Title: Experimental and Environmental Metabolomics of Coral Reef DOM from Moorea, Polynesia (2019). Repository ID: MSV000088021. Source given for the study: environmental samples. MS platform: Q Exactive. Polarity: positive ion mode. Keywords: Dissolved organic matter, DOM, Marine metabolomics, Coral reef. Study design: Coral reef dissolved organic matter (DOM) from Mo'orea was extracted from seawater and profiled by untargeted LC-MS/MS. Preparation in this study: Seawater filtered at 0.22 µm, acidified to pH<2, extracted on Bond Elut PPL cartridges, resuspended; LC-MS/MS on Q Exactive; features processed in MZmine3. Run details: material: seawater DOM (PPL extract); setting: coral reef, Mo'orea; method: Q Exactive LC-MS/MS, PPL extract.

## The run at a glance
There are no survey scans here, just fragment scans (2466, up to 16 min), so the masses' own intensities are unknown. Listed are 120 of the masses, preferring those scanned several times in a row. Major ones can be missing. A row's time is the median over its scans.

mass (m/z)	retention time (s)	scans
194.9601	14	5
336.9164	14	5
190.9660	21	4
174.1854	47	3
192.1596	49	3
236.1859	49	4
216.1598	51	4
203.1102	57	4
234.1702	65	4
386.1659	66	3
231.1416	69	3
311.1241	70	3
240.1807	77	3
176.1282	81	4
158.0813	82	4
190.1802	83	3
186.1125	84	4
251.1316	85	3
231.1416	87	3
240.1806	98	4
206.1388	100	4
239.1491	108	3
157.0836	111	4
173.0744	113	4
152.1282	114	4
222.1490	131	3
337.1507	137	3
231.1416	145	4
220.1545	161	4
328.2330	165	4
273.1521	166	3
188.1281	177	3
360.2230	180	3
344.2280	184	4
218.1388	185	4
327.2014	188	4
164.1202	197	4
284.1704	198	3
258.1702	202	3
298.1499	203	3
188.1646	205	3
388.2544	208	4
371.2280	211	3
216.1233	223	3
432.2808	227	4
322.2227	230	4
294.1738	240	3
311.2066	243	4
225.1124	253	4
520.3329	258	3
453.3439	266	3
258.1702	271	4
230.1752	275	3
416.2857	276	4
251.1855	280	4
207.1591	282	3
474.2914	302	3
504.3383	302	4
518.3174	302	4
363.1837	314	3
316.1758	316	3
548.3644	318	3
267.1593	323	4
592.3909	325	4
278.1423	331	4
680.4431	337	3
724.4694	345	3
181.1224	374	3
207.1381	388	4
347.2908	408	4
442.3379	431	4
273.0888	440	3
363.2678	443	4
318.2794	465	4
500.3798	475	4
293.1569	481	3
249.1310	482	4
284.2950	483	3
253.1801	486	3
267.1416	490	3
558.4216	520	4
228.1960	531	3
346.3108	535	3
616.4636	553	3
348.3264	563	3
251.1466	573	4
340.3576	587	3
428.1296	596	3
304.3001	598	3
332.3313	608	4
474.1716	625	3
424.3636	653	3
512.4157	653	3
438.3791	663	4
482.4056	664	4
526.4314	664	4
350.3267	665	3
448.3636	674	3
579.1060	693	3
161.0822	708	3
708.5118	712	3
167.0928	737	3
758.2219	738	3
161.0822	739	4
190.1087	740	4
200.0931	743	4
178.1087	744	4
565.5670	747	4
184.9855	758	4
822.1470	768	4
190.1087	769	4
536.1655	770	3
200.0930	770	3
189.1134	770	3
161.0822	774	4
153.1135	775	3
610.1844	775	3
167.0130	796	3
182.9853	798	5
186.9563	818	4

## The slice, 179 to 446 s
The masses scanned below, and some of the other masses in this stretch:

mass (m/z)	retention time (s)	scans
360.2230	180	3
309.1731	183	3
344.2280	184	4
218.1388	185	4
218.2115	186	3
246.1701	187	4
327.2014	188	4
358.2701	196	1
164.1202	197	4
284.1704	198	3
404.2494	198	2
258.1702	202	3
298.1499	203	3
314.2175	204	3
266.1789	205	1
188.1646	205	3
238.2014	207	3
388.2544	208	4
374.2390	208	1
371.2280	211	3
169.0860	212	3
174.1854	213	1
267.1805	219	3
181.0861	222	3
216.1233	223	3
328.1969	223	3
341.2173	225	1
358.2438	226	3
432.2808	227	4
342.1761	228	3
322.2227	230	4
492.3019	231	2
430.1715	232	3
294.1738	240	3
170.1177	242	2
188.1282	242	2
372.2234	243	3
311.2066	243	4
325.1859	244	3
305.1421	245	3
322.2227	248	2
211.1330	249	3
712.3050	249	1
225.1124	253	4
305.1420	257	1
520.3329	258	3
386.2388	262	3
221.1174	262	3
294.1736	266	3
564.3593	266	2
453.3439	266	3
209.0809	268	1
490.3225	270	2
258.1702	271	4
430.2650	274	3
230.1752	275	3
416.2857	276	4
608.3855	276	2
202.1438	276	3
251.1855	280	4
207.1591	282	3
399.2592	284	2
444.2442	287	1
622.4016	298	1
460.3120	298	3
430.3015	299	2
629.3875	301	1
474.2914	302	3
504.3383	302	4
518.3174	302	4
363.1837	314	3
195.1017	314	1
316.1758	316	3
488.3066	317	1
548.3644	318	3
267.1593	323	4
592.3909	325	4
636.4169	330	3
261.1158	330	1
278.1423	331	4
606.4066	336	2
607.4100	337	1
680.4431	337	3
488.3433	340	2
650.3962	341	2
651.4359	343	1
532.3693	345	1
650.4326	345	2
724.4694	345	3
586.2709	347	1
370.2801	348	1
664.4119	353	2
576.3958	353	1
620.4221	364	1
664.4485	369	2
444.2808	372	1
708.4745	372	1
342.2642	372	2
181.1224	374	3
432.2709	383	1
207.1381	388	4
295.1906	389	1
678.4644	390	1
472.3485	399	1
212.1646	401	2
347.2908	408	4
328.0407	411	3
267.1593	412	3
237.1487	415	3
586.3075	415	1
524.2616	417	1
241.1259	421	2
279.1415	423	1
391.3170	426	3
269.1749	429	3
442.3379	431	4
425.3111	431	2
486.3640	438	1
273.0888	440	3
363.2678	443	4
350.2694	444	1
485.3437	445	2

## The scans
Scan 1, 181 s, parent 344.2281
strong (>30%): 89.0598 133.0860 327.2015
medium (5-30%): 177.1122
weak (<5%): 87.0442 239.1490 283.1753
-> [M+NH4]+ of C14H30O8: heptaethylene glycol, OCCOCCOCCOCCOCCOCCOCCO. Estimated probability 0.96. Likely class: Organooxygen compounds.
Fragment ions:
- 89.0598 = C4H9O2+ (piece *CCOCCO)
- 133.0860 = C6H13O3+ (piece *CCOCCOCCO)
- 177.1122 = C8H17O4+ (piece *CCOCCOCCOCCO)
- 327.2015 = C14H31O8+ (NH3 lost)
Possible structures for C14H30O8 [M+NH4]+ (probability):
- heptaethylene glycol, OCCOCCOCCOCCOCCOCCOCCO (0.96)
- none of these (0.04)

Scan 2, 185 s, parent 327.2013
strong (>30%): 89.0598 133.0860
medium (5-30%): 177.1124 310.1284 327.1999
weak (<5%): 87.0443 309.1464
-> Comes out with scan 1, and together they fit one molecule, C14H30O8, as [M+NH4]+ there and [M+H]+ here. [M+H]+ of C14H30O8; a weak lead is heptaethylene glycol, OCCOCCOCCOCCOCCOCCOCCO or something close to it. Estimated probability 0.69.
Fragment ions:
- 89.0598 = C4H9O2+
- 133.0860 = C6H13O3+
- 177.1124 = C8H17O4+
- 327.1999 = C14H31O8+ precursor
Possible structures for C14H30O8 [M+H]+ (probability):
- heptaethylene glycol, OCCOCCOCCOCCOCCOCCOCCO (0.14)
- none of these (0.86)

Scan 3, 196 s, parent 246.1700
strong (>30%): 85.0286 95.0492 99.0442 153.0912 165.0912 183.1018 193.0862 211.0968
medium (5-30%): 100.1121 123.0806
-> Ion formula C12H24NO4+; adduct and structure open. Estimated probability 0.97.
Fragment ions:
- 85.0286 = C4H5O2+
- 95.0492 = C6H7O+
- 99.0442 = C5H7O2+
- 123.0806 = C8H11O+
- 153.0912 = C9H13O2+
- 165.0912 = C10H13O2+
- 183.1018 = C10H15O3+

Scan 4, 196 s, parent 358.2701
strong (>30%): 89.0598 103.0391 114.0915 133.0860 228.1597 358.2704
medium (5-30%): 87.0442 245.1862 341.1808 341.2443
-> [M+H]+ of C18H35N3O4; best candidate, uncertain: 6-[6-(6-aminohexanoylamino)hexanoylamino]hexanoic acid, NCCCCCC(=O)NCCCCCC(=O)NCCCCCC(=O)O. Estimated probability 0.66.
Fragment ions:
- 87.0442 = C4H7O2+
- 103.0391 = C4H7O3+
- 114.0915 = C6H12NO+
- 228.1597 = C12H22NO3+
- 245.1862 = C12H25N2O3+
- 341.2443 = C18H33N2O4+ (NH3 lost)
- 358.2704 = C18H36N3O4+ precursor
Possible structures for C18H35N3O4 [M+H]+ (probability):
- 6-[6-(6-aminohexanoylamino)hexanoylamino]hexanoic acid, NCCCCCC(=O)NCCCCCC(=O)NCCCCCC(=O)O (0.66)
- none of these (0.34)

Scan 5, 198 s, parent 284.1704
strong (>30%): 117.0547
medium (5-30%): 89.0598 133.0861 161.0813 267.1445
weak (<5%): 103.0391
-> [M+NH4]+ of C11H22O7; best candidate, uncertain: COC(=O)COCCOCCOCCOCCO. Estimated probability 0.69. Likely class: Carboxylic acids and derivatives.
Fragment ions:
- 89.0598 = C4H9O2+
- 117.0547 = C5H9O3+
- 133.0861 = C6H13O3+
- 267.1445 = C11H23O7+ (NH3 lost)
Possible structures for C11H22O7 [M+NH4]+ (probability):
- COC(=O)COCCOCCOCCOCCO (0.69)
- none of these (0.31)

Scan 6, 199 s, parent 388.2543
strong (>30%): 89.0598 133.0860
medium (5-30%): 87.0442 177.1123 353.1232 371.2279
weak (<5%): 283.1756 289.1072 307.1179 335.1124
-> [M+NH4]+ of C16H34O9, probably Octaethylene glycol, OCCOCCOCCOCCOCCOCCOCCOCCO. Estimated probability 0.89.
Fragment ions:
- 87.0442 = C4H7O2+
- 89.0598 = C4H9O2+ (piece *CCOCCO)
- 133.0860 = C6H13O3+ (piece *CCOCCOCCO)
- 177.1123 = C8H17O4+ (piece *CCOCCOCCOCCO)
- 371.2279 = C16H35O9+ (NH3 lost)
Possible structures for C16H34O9 [M+NH4]+ (probability):
- Octaethylene glycol, OCCOCCOCCOCCOCCOCCOCCOCCO (0.89)
- none of these (0.11)

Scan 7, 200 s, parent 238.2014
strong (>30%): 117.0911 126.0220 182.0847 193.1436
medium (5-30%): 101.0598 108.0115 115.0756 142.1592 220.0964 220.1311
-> Ion formula probably C11H28NO4+. A better scan would help confirm this.

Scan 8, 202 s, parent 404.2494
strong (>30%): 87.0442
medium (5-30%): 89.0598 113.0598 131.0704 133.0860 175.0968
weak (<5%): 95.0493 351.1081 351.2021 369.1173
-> Ion formula probably C16H38NO10+. This ion alone may not settle the call. Estimated probability 0.89.
Fragment ions:
- 87.0442 = C4H7O2+
- 89.0598 = C4H9O2+
- 113.0598 = C6H9O2+
- 131.0704 = C6H11O3+
- 133.0860 = C6H13O3+
- 175.0968 = C8H15O4+
- 351.2021 = C16H31O8+ (2 H2O + NH3 lost)

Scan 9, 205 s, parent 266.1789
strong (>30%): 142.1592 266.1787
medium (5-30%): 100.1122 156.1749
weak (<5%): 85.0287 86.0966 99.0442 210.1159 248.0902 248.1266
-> Ion C12H28NO3S+, likely [M+H]+ of C12H27NO3S; structure open. Estimated probability 0.77.
Fragment ions:
- 86.0966 = C5H12N+
- 99.0442 = C5H7O2+
- 100.1122 = C6H14N+
- 142.1592 = C9H20N+
- 156.1749 = C10H22N+
- 210.1159 = C8H20NO3S+ (C4H8 lost)
- 266.1787 = C12H28NO3S+ precursor

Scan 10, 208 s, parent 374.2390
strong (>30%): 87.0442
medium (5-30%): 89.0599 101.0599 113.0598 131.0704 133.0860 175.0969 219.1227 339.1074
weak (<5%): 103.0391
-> Ion C15H36NO9+, likely [M+NH4]+ of C15H32O9; structure open. Estimated probability 0.87. Likely class: Organooxygen compounds. A better scan would help confirm this.
Fragment ions:
- 87.0442 = C4H7O2+
- 89.0599 = C4H9O2+
- 101.0599 = C5H9O2+
- 103.0391 = C4H7O3+
- 113.0598 = C6H9O2+
- 131.0704 = C6H11O3+
- 133.0860 = C6H13O3+
- 175.0969 = C8H15O4+
Possible structures for C15H32O9 [M+NH4]+ (probability):
- OCCOCCOCCOCCOCCOCCOCC(O)CO (0.13)
- none of these (0.87)

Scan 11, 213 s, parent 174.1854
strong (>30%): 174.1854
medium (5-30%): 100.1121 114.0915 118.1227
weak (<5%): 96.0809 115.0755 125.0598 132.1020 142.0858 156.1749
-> Ion C10H24NO+, likely [M+H]+ of C10H23NO; structure open.

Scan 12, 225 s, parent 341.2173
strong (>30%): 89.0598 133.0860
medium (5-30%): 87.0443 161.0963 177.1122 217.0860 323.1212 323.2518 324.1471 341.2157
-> Ion C15H33O8+, likely [M+H]+ of C15H32O8; structure open. Estimated probability 0.95.
Fragment ions:
- 87.0443 = C4H7O2+
- 89.0598 = C4H9O2+
- 133.0860 = C6H13O3+
- 161.0963 = C11H13O+
- 177.1122 = C8H17O4+
- 341.2157 = C15H33O8+ precursor
Possible structures for C15H32O8 [M+H]+ (probability):
- COCCOCCOCCOCCOCCOCCOCCO (0.14)
- none of these (0.86)

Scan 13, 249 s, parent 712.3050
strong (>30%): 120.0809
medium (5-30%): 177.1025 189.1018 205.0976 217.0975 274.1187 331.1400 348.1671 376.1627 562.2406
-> Ion C32H42N9O10+, likely [M+H]+ of C32H41N9O10; structure open. Estimated probability 0.97. Likely class: Polypeptides.
Fragment ions:
- 120.0809 = C8H10N+
- 177.1025 = C10H13N2O+
- 189.1018 = C11H13N2O+
- 205.0976 = C11H13N2O2+
- 217.0975 = C12H13N2O2+
- 274.1187 = C14H16N3O3+
- 348.1671 = C16H22N5O4+

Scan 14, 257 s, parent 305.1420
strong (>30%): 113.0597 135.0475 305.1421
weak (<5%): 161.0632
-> Ion formula probably C14H25O5S+. Estimated probability 0.58.
Fragment ions:
- 113.0597 = C6H9O2+
- 135.0475 = C5H11O2S+
- 161.0632 = C7H13O2S+
- 305.1421 = C14H25O5S+ precursor

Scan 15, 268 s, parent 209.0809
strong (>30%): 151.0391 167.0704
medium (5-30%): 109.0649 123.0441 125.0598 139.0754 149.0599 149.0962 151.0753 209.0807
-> Ion formula C11H13O4+; adduct and structure open. Estimated probability 1.00.
Fragment ions:
- 109.0649 = C7H9O+
- 123.0441 = C7H7O2+ (C4H6O2 lost)
- 125.0598 = C7H9O2+ (C4H4O2 lost)
- 139.0754 = C8H11O2+ (C3H2O2 lost)
- 149.0599 = C9H9O2+ (C2H4O2 lost)
- 151.0391 = C8H7O3+ (C3H6O lost)
- 151.0753 = C9H11O2+ (C2H2O2 lost)
- 167.0704 = C9H11O3+ (C2H2O lost)
- 209.0807 = C11H13O4+ precursor

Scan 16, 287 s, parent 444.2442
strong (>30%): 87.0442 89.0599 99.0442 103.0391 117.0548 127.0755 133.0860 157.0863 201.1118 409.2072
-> Ion C18H38NO11+, likely [M+NH4]+ of C18H34O11; structure open. Estimated probability 0.97. Likely class: Carboxylic acids and derivatives.
Fragment ions:
- 87.0442 = C4H7O2+
- 89.0599 = C4H9O2+
- 99.0442 = C5H7O2+
- 103.0391 = C4H7O3+
- 117.0548 = C5H9O3+
- 127.0755 = C7H11O2+
- 133.0860 = C6H13O3+
- 157.0863 = C8H13O3+
- 201.1118 = C10H17O4+
- 409.2072 = C18H33O10+ (H2O + NH3 lost)

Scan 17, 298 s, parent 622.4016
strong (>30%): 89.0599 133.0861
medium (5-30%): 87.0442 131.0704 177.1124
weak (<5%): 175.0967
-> Ion C27H60NO14+, likely [M+NH4]+ of C27H56O14; structure open. Estimated probability 0.95. Likely class: Organooxygen compounds.
Fragment ions:
- 87.0442 = C4H7O2+
- 89.0599 = C4H9O2+
- 131.0704 = C6H11O3+
- 133.0861 = C6H13O3+
- 177.1124 = C8H17O4+

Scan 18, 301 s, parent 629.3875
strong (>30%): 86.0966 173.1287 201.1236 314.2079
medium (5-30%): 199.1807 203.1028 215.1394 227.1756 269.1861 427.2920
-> Ion C29H53N6O9+, likely [M+H]+ of C29H52N6O9; structure open. Estimated probability 0.95. Likely class: Carboxylic acids and derivatives.
Fragment ions:
- 86.0966 = C5H12N+
- 173.1287 = C8H17N2O2+
- 199.1807 = C11H23N2O+
- 201.1236 = C9H17N2O3+
- 203.1028 = C8H15N2O4+
- 215.1394 = C10H19N2O3+
- 227.1756 = C12H23N2O2+
- 269.1861 = C14H25N2O3+
- 314.2079 = C15H28N3O4+
- 427.2920 = C21H39N4O5+

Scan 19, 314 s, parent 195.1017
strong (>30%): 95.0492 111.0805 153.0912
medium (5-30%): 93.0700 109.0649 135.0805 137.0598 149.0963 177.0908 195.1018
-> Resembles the [M+H]+ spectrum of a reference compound (C=CCc1cc(OC)c(O)cc1C, m/z 179.1067); the precursor differs by +O. That gives C11H14O3 ([M+H]+). Probably an extra oxygen (hydroxylated or oxidized form); the site is not known. Treat the relationship as a lead only.
Fragment ions:
- 93.0700 = C7H9+
- 95.0492 = C6H7O+
- 109.0649 = C7H9O+ (C4H6O2 lost)
- 111.0805 = C7H11O+ (C4H4O2 lost)
- 135.0805 = C9H11O+ (C2H4O2 lost)
- 137.0598 = C8H9O2+ (C3H6O lost)
- 149.0963 = C10H13O+ (CH2O2 lost)
- 153.0912 = C9H13O2+ (C2H2O lost)
- 177.0908 = C11H13O2+ (H2O lost)
- 195.1018 = C11H15O3+ precursor

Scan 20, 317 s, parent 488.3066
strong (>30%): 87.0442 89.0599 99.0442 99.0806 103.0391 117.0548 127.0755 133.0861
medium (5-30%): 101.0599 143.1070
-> Ion C21H46NO11+, likely [M+NH4]+ of C21H42O11; structure open. A better scan would help confirm this. Estimated probability 0.89.
Fragment ions:
- 87.0442 = C4H7O2+
- 89.0599 = C4H9O2+
- 99.0442 = C5H7O2+
- 99.0806 = C6H11O+
- 101.0599 = C5H9O2+
- 103.0391 = C4H7O3+
- 117.0548 = C5H9O3+
- 127.0755 = C7H11O2+
- 133.0861 = C6H13O3+
- 143.1070 = C8H15O2+
Possible structures (probability):
- OCCOCCOCCOCCOCCOCCOCCOCCOCCOCC1CO1 as [M+NH4]+ (0.10)
- COCCOCCOCCOCCOCCOCCOCCOCCOCCC(=O)OC as [M+NH4]+ (0.08)
- NCOCCOCCOCCOCCOCCOCCOCCOCCOCCOCCO as [M+H]+ (0.05)
- none of these (0.77)

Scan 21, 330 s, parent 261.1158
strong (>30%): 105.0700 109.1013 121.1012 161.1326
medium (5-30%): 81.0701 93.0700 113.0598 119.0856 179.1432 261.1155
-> Ion formula C12H21O4S+; adduct and structure open. Estimated probability 0.97.
Fragment ions:
- 81.0701 = C6H9+
- 93.0700 = C7H9+
- 105.0700 = C8H9+
- 109.1013 = C8H13+
- 113.0598 = C6H9O2+
- 119.0856 = C9H11+
- 121.1012 = C9H13+
- 161.1326 = C12H17+
- 179.1432 = C12H19O+ (H2O3S lost)
- 261.1155 = C12H21O4S+ precursor

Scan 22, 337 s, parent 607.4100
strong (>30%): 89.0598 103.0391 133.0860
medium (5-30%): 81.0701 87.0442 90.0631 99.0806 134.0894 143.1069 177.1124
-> Ion C27H60NO13+, likely [M+NH4]+ of C27H56O13; structure open. Estimated probability 0.92. Likely class: Organooxygen compounds. What was isolated is the M+1 isotope of that ion.

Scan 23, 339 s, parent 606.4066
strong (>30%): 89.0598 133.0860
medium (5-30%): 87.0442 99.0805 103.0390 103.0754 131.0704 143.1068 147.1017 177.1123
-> Ion C27H60NO13+, likely [M+NH4]+ of C27H56O13; structure open. Estimated probability 0.97. Likely class: Organooxygen compounds.
Fragment ions:
- 87.0442 = C4H7O2+
- 89.0598 = C4H9O2+
- 99.0805 = C6H11O+
- 103.0390 = C4H7O3+
- 103.0754 = C5H11O2+
- 131.0704 = C6H11O3+
- 133.0860 = C6H13O3+
- 143.1068 = C8H15O2+
- 147.1017 = C7H15O3+
- 177.1123 = C8H17O4+

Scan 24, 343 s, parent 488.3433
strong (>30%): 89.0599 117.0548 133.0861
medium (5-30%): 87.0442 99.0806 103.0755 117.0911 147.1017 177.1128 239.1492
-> Ion C22H50NO10+, likely [M+NH4]+ of C22H46O10; structure open. Estimated probability 0.95. Likely class: Organooxygen compounds.
Fragment ions:
- 87.0442 = C4H7O2+
- 89.0599 = C4H9O2+
- 99.0806 = C6H11O+
- 103.0755 = C5H11O2+
- 117.0548 = C5H9O3+
- 117.0911 = C6H13O2+
- 133.0861 = C6H13O3+
- 147.1017 = C7H15O3+
- 177.1128 = C8H17O4+
- 239.1492 = C10H23O6+
Possible structures for C22H46O10 [M+NH4]+ (probability):
- CC(CO)OCC(C)OCC(C)OCC(C)OCCOCCOCCOCCOCCO (in silico) (0.16)
- CC(O)COC(C)COC(C)COC(C)COCCOCCOCCOCCOCCO (in silico) (0.03)
- none of these (0.81)

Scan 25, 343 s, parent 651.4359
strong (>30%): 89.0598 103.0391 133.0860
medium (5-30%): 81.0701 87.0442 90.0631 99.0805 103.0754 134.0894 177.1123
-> Ion C29H64NO14+, likely [M+NH4]+ of C29H60O14; structure open. Estimated probability 0.81. Likely class: Organooxygen compounds. What was isolated is the M+1 isotope of that ion.

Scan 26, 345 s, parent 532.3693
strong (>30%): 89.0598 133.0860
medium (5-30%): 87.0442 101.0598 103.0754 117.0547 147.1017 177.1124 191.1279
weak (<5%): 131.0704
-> Ion C24H54NO11+, likely [M+NH4]+ of C24H50O11; structure open. Estimated probability 0.97.
Fragment ions:
- 87.0442 = C4H7O2+
- 89.0598 = C4H9O2+
- 101.0598 = C5H9O2+
- 103.0754 = C5H11O2+
- 117.0547 = C5H9O3+
- 131.0704 = C6H11O3+
- 133.0860 = C6H13O3+
- 147.1017 = C7H15O3+
- 177.1124 = C8H17O4+
- 191.1279 = C9H19O4+
Possible structures for C24H50O11 [M+NH4]+ (probability):
- COCCOCCOCCOCCOCCOCCOCCOCCOCCOCCOC(C)C (0.11)
- none of these (0.89)

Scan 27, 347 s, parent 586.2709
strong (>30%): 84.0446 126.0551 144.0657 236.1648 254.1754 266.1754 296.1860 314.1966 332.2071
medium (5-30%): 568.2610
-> Ion formula C24H44NO15+; adduct and structure open. Estimated probability 0.97. Likely class: Organooxygen compounds.
Fragment ions:
- 84.0446 = C4H6NO+
- 126.0551 = C6H8NO2+
- 144.0657 = C6H10NO3+
- 236.1648 = C14H22NO2+
- 254.1754 = C14H24NO3+
- 266.1754 = C15H24NO3+
- 296.1860 = C16H26NO4+
- 314.1966 = C16H28NO5+
- 332.2071 = C16H30NO6+
- 568.2610 = C24H42NO14+ (H2O lost)

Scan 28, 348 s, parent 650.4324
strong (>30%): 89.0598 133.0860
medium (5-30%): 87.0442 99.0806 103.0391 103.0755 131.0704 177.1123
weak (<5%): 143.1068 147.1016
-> Ion C29H64NO14+, likely [M+NH4]+ of C29H60O14; structure open. Estimated probability 0.90. Likely class: Organooxygen compounds.
Fragment ions:
- 87.0442 = C4H7O2+
- 89.0598 = C4H9O2+
- 99.0806 = C6H11O+
- 103.0391 = C4H7O3+
- 103.0755 = C5H11O2+
- 131.0704 = C6H11O3+
- 133.0860 = C6H13O3+
- 143.1068 = C8H15O2+
- 147.1016 = C7H15O3+
- 177.1123 = C8H17O4+

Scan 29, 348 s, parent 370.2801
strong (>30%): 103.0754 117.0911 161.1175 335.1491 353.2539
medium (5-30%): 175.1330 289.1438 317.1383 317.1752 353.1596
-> Ion C17H40NO7+, likely [M+NH4]+ of C17H36O7; structure open. Estimated probability 0.93.
Fragment ions:
- 103.0754 = C5H11O2+
- 117.0911 = C6H13O2+
- 161.1175 = C8H17O3+
- 175.1330 = C9H19O3+
- 353.2539 = C17H37O7+ (NH3 lost)

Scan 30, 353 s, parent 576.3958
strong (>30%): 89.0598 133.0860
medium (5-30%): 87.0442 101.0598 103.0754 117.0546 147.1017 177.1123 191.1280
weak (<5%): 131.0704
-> Ion C26H58NO12+, likely [M+NH4]+ of C26H54O12; structure open. Estimated probability 0.97. Likely class: Organooxygen compounds.
Fragment ions:
- 87.0442 = C4H7O2+
- 89.0598 = C4H9O2+
- 101.0598 = C5H9O2+
- 103.0754 = C5H11O2+
- 117.0546 = C5H9O3+
- 133.0860 = C6H13O3+
- 147.1017 = C7H15O3+
- 177.1123 = C8H17O4+
- 191.1280 = C9H19O4+
Possible structures for C26H54O12 [M+NH4]+ (probability):
- COCCOCCOCCOCCOCCOCCOCCOCCOCCOCCOCCOC(C)C (0.16)
- CCCCOCCOCCOCCOCCOCCOCCOCCOCCOCCOCCOCCO (0.08)
- none of these (0.76)

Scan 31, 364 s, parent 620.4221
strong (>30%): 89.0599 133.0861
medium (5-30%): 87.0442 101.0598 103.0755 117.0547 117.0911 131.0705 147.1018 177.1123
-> Ion C28H62NO13+, likely [M+NH4]+ of C28H58O13; structure open. Estimated probability 0.96. Likely class: Organooxygen compounds.
Fragment ions:
- 87.0442 = C4H7O2+
- 89.0599 = C4H9O2+
- 101.0598 = C5H9O2+
- 103.0755 = C5H11O2+
- 117.0547 = C5H9O3+
- 117.0911 = C6H13O2+
- 131.0705 = C6H11O3+
- 133.0861 = C6H13O3+
- 147.1018 = C7H15O3+
- 177.1123 = C8H17O4+

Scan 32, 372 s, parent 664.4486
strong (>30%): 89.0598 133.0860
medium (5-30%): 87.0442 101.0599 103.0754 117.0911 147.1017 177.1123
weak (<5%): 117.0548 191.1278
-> Ion C30H66NO14+, likely [M+NH4]+ of C30H62O14; structure open. Estimated probability 0.95.
Fragment ions:
- 87.0442 = C4H7O2+
- 89.0598 = C4H9O2+
- 101.0599 = C5H9O2+
- 103.0754 = C5H11O2+
- 117.0548 = C5H9O3+
- 117.0911 = C6H13O2+
- 133.0860 = C6H13O3+
- 147.1017 = C7H15O3+
- 177.1123 = C8H17O4+
- 191.1278 = C9H19O4+

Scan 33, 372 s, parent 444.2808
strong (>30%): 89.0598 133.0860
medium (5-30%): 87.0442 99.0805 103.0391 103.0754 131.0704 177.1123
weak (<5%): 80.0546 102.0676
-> Ion C19H42NO10+, likely [M+NH4]+ of C19H38O10; structure open. Estimated probability 0.87.
Fragment ions:
- 87.0442 = C4H7O2+
- 89.0598 = C4H9O2+
- 99.0805 = C6H11O+
- 103.0391 = C4H7O3+
- 103.0754 = C5H11O2+
- 131.0704 = C6H11O3+
- 133.0860 = C6H13O3+
- 177.1123 = C8H17O4+
Possible structures for C19H38O10 [M+NH4]+ (probability):
- COCCOCCOCCOCCOCCOCCOCCOCCC(=O)OC (0.14)
- OCCOCCOCCOCCOCCOCCOCCOCCOCC1CO1 (0.05)
- none of these (0.81)

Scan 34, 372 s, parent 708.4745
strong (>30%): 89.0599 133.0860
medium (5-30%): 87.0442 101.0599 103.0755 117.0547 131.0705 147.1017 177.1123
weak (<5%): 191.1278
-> Ion C32H70NO15+, likely [M+NH4]+ of C32H66O15; structure open. Estimated probability 0.84. Likely class: Organooxygen compounds.
Fragment ions:
- 87.0442 = C4H7O2+
- 89.0599 = C4H9O2+
- 101.0599 = C5H9O2+
- 103.0755 = C5H11O2+
- 117.0547 = C5H9O3+
- 131.0705 = C6H11O3+
- 133.0860 = C6H13O3+
- 147.1017 = C7H15O3+
- 177.1123 = C8H17O4+
- 191.1278 = C9H19O4+

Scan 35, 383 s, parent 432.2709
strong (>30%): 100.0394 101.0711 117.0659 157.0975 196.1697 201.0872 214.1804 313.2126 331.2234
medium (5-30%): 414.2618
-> Ion formula C20H38N3O7+; adduct and structure open. Estimated probability 0.91.
Fragment ions:
- 100.0394 = C4H6NO2+
- 101.0711 = C4H9N2O+
- 117.0659 = C4H9N2O2+
- 157.0975 = C7H13N2O2+
- 196.1697 = C12H22NO+
- 201.0872 = C8H13N2O4+
- 214.1804 = C12H24NO2+
- 313.2126 = C16H29N2O4+
- 331.2234 = C16H31N2O5+

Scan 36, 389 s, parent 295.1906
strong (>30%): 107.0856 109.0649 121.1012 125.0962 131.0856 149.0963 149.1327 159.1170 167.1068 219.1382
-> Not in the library, but it fragments like Burrodin (C=C1C(=O)OC2CC(C)C3C(O)CC(=O)C3(C)CC12) offset by +30.0470 = +C2H6. Ion C17H27O4+, neutral C17H26O4. The formula is firmer than the structure.
Fragment ions:
- 107.0856 = C8H11+
- 109.0649 = C7H9O+
- 121.1012 = C9H13+
- 125.0962 = C8H13O+
- 131.0856 = C10H11+
- 149.0963 = C10H13O+
- 149.1327 = C11H17+
- 159.1170 = C12H15+
- 219.1382 = C14H19O2+ (C3H8O2 lost)

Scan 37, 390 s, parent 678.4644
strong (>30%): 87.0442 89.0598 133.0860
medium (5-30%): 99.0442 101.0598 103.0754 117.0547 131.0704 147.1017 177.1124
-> Ion C31H68NO14+, likely [M+NH4]+ of C31H64O14; structure open. Estimated probability 0.91. Likely class: Organooxygen compounds.
Fragment ions:
- 87.0442 = C4H7O2+
- 89.0598 = C4H9O2+
- 99.0442 = C5H7O2+
- 101.0598 = C5H9O2+
- 103.0754 = C5H11O2+
- 117.0547 = C5H9O3+
- 131.0704 = C6H11O3+
- 133.0860 = C6H13O3+
- 147.1017 = C7H15O3+
- 177.1124 = C8H17O4+

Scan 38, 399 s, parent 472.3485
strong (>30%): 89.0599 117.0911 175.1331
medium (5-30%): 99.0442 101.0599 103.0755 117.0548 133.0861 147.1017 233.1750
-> Ion C22H50NO9+, likely [M+NH4]+ of C22H46O9; structure open. Estimated probability 0.95. Likely class: Organooxygen compounds.
Fragment ions:
- 89.0599 = C4H9O2+
- 99.0442 = C5H7O2+
- 101.0599 = C5H9O2+
- 103.0755 = C5H11O2+
- 117.0548 = C5H9O3+
- 117.0911 = C6H13O2+
- 133.0861 = C6H13O3+
- 147.1017 = C7H15O3+
- 175.1331 = C9H19O3+
- 233.1750 = C12H25O4+
Possible structures for C22H46O9 [M+NH4]+ (probability):
- OCCCOCCCOCCCOCCCOCCCOCCCOCCOCCO (in silico) (0.09)
- CC(CO)OCC(C)OCC(C)OCC(C)OCC(C)OCC(C)OCCOCCO (in silico) (0.03)
- none of these (0.88)

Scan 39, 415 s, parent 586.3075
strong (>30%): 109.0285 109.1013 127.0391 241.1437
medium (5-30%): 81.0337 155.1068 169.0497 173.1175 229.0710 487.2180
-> Ion C25H48NO14+, likely [M+NH4]+ of C25H44O14; structure open. Estimated probability 0.98.
Fragment ions:
- 81.0337 = C5H5O+
- 109.0285 = C6H5O2+
- 109.1013 = C8H13+
- 127.0391 = C6H7O3+
- 155.1068 = C9H15O2+
- 169.0497 = C8H9O4+
- 173.1175 = C9H17O3+
- 229.0710 = C10H13O6+
- 241.1437 = C13H21O4+
- 487.2180 = C23H35O11+

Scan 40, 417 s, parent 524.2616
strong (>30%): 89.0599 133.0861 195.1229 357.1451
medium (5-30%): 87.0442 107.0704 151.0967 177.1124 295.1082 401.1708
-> By mass alone: 151.0967 C6H15O4+, 133.0861 C6H13O3+, 107.0704 C4H11O3+, 89.0599 C4H9O2+, 87.0442 C4H7O2+. Commonly read as 133.0861 (polyethylene glycol unit), 89.0599 (polyethylene glycol unit), though other structures fit. No formula scored well. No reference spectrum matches.

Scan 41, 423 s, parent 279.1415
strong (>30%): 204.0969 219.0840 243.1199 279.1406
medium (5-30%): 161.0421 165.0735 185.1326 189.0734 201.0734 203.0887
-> Ion formula probably C16H23O2S+. Estimated probability 0.89.
Fragment ions:
- 161.0421 = C10H9S+
- 165.0735 = C10H13S+
- 185.1326 = C14H17+ (C2H6O2S lost)
- 189.0734 = C12H13S+ (C4H10O2 lost)
- 201.0734 = C13H13S+
- 203.0887 = C13H15S+ (C3H8O2 lost)
- 204.0969 = C13H16S+•
- 219.0840 = C13H15OS+ (C3H8O lost)
- 243.1199 = C16H19S+ (2 H2O lost)
- 279.1406 = C16H23O2S+ precursor

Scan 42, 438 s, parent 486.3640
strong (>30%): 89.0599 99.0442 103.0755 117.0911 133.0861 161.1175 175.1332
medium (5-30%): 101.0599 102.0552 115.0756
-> Ion C23H52NO9+, likely [M+NH4]+ of C23H48O9; structure open. Estimated probability 0.95.
Fragment ions:
- 89.0599 = C4H9O2+
- 99.0442 = C5H7O2+
- 101.0599 = C5H9O2+
- 103.0755 = C5H11O2+
- 115.0756 = C6H11O2+
- 117.0911 = C6H13O2+
- 133.0861 = C6H13O3+
- 161.1175 = C8H17O3+
- 175.1332 = C9H19O3+
Possible structures for C23H48O9 [M+NH4]+ (probability):
- CC(O)COC(C)COC(C)COC(C)COC(C)COC(C)COC(C)COCCO (in silico) (0.06)
- CC(CO)OCC(C)OCC(C)OCC(C)OCC(C)OCC(C)OCC(C)OCCO (in silico) (0.05)
- none of these (0.89)

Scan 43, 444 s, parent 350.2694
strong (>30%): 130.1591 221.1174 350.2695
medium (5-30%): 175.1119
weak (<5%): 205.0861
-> Ion formula C21H36NO3+; adduct and structure open. Estimated probability 0.99.
Fragment ions:
- 130.1591 = C8H20N+
- 175.1119 = C12H15O+
- 221.1174 = C13H17O3+
- 350.2695 = C21H36NO3+ precursor

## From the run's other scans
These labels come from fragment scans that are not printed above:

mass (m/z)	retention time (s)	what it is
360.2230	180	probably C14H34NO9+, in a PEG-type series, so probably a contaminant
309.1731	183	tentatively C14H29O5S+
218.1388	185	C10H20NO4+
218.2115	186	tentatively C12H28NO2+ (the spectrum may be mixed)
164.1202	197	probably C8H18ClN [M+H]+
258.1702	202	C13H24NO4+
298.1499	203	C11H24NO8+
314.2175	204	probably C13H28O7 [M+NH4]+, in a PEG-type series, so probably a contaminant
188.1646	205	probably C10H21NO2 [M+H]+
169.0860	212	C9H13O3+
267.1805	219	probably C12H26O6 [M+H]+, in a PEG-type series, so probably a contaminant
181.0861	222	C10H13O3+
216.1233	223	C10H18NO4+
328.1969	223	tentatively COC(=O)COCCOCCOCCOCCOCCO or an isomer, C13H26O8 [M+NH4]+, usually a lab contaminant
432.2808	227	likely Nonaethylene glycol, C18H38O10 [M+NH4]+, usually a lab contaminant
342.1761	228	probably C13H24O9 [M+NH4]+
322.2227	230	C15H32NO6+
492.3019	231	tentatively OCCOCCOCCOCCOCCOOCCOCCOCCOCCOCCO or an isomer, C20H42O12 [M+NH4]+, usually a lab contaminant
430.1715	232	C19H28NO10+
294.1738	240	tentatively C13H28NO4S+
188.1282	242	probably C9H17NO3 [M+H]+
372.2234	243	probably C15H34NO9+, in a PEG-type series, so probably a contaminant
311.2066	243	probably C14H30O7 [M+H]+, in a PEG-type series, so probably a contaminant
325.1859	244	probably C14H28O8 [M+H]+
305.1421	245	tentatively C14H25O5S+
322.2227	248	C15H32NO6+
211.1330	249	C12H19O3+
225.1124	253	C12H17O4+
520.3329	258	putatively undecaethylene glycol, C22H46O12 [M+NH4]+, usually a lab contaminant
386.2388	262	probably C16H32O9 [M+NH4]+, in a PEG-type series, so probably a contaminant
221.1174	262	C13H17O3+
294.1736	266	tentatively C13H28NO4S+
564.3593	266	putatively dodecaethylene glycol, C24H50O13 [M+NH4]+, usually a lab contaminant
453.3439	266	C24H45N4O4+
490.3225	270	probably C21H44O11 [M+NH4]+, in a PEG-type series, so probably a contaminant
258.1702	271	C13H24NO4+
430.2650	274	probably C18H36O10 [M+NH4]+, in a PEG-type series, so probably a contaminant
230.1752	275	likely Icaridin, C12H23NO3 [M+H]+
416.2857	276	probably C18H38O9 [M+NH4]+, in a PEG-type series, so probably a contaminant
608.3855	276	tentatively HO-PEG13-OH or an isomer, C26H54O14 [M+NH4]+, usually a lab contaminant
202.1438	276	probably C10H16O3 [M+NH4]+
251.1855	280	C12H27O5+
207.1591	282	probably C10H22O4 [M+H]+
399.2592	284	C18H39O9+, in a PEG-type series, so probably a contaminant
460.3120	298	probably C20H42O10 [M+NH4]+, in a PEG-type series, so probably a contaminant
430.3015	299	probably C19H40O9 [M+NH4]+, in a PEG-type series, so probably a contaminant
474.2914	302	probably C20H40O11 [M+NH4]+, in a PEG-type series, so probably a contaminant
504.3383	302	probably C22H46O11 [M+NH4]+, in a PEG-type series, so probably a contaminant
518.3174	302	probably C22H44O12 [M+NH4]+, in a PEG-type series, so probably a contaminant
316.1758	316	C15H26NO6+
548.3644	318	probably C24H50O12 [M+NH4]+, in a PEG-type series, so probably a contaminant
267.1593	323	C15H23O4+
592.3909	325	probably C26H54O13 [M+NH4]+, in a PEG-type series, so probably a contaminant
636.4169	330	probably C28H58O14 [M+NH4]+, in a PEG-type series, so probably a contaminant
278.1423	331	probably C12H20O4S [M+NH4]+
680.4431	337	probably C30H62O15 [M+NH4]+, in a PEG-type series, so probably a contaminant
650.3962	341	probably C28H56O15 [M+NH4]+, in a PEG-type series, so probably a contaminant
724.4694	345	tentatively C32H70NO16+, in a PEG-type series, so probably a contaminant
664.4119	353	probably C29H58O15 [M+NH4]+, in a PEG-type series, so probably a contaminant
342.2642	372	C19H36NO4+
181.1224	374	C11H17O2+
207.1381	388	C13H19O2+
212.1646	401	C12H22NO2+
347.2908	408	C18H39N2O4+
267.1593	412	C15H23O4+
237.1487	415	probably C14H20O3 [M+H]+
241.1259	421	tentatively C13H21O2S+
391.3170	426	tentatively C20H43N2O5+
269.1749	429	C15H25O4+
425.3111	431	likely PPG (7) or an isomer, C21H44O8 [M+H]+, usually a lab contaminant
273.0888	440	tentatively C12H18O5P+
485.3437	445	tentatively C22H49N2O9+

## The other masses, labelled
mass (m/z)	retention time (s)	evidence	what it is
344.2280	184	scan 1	heptaethylene glycol, C14H30O8 [M+NH4]+, usually a lab contaminant
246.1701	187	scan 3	C12H24NO4+
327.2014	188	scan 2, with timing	probably [M+H]+ of the molecule that gives 344.2280 (heptaethylene glycol), usually a lab contaminant
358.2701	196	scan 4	tentatively 6-[6-(6-aminohexanoylamino)hexanoylamino]hexanoic acid, C18H35N3O4 [M+H]+, usually a lab contaminant
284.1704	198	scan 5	tentatively COC(=O)COCCOCCOCCOCCO, C11H22O7 [M+NH4]+, usually a lab contaminant
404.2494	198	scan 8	tentatively C16H38NO10+, in a PEG-type series, so probably a contaminant
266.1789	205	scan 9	probably C12H27NO3S [M+H]+
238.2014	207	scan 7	tentatively C11H28NO4+
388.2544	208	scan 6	likely Octaethylene glycol, C16H34O9 [M+NH4]+, usually a lab contaminant
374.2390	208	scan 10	probably C15H32O9 [M+NH4]+, in a PEG-type series, so probably a contaminant
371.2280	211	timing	probably [M+H]+ of the molecule that gives 388.2544 (likely Octaethylene glycol), usually a lab contaminant
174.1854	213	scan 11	probably C10H23NO [M+H]+
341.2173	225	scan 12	probably C15H32O8 [M+H]+
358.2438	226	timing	probably [M+NH4]+ of the molecule that gives 341.2173 (C15H32O8)
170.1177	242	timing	probably [M+H-H2O]+ of the molecule that gives 188.1282 (C9H17NO3)
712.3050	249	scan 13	probably C32H41N9O10 [M+H]+
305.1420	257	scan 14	tentatively C14H25O5S+
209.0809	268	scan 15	C11H13O4+
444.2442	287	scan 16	probably C18H34O11 [M+NH4]+
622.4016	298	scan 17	probably C27H56O14 [M+NH4]+, in a PEG-type series, so probably a contaminant
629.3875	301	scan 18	probably C29H52N6O9 [M+H]+
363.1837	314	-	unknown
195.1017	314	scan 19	probably C11H14O3 [M+H]+
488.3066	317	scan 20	probably C21H42O11 [M+NH4]+, in a PEG-type series, so probably a contaminant
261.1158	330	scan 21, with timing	probably [M+H]+ of the molecule that gives 278.1423 (C12H20O4S)
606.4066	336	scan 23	probably C27H56O13 [M+NH4]+, in a PEG-type series, so probably a contaminant
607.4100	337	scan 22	perhaps an isotope peak of C27H60NO13+
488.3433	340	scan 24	probably C22H46O10 [M+NH4]+, in a PEG-type series, so probably a contaminant
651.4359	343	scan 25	perhaps an isotope peak of C29H64NO14+
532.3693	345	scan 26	probably C24H50O11 [M+NH4]+, in a PEG-type series, so probably a contaminant
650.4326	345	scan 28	probably C29H60O14 [M+NH4]+, in a PEG-type series, so probably a contaminant
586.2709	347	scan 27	C24H44NO15+
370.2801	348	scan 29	probably C17H36O7 [M+NH4]+
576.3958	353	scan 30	probably C26H54O12 [M+NH4]+, in a PEG-type series, so probably a contaminant
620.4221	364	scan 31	probably C28H58O13 [M+NH4]+, in a PEG-type series, so probably a contaminant
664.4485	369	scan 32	probably C30H62O14 [M+NH4]+, in a PEG-type series, so probably a contaminant
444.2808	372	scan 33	probably C19H38O10 [M+NH4]+
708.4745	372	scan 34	probably C32H66O15 [M+NH4]+, in a PEG-type series, so probably a contaminant
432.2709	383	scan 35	C20H38N3O7+
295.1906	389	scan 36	C17H27O4+
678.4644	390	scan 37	probably C31H64O14 [M+NH4]+
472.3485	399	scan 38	probably C22H46O9 [M+NH4]+
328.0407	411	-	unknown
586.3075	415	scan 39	probably C25H44O14 [M+NH4]+
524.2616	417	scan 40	unknown
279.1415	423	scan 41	tentatively C16H23O2S+
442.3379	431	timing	probably [M+NH4]+ of the molecule that gives 425.3111 (likely PPG (7) or an isomer), usually a lab contaminant
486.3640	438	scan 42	probably C23H48O9 [M+NH4]+
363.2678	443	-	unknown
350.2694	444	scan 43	C21H36NO3+

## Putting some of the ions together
- At 184 s, 2 masses probably come from one molecule, heptaethylene glycol (C14H30O8), usually a lab contaminant: 344.2280 [M+NH4]+ and 327.2014 [M+H]+.
- At 208 s, 2 masses probably come from one molecule, likely Octaethylene glycol (C16H34O9), usually a lab contaminant: 388.2544 [M+NH4]+ and 371.2280 [M+H]+.
- At 225 s, 2 masses probably come from one molecule, C15H32O8: 341.2173 [M+H]+ and 358.2438 [M+NH4]+.
- At 242 s, 2 masses probably come from one molecule, C9H17NO3: 188.1282 [M+H]+ and 170.1177 [M+H-H2O]+.
- At 331 s, 2 masses probably come from one molecule, C12H20O4S: 278.1423 [M+NH4]+ and 261.1158 [M+H]+.
- At 431 s, 2 masses probably come from one molecule, likely PPG (7) or an isomer (C21H44O8), usually a lab contaminant: 425.3111 [M+H]+ and 442.3379 [M+NH4]+.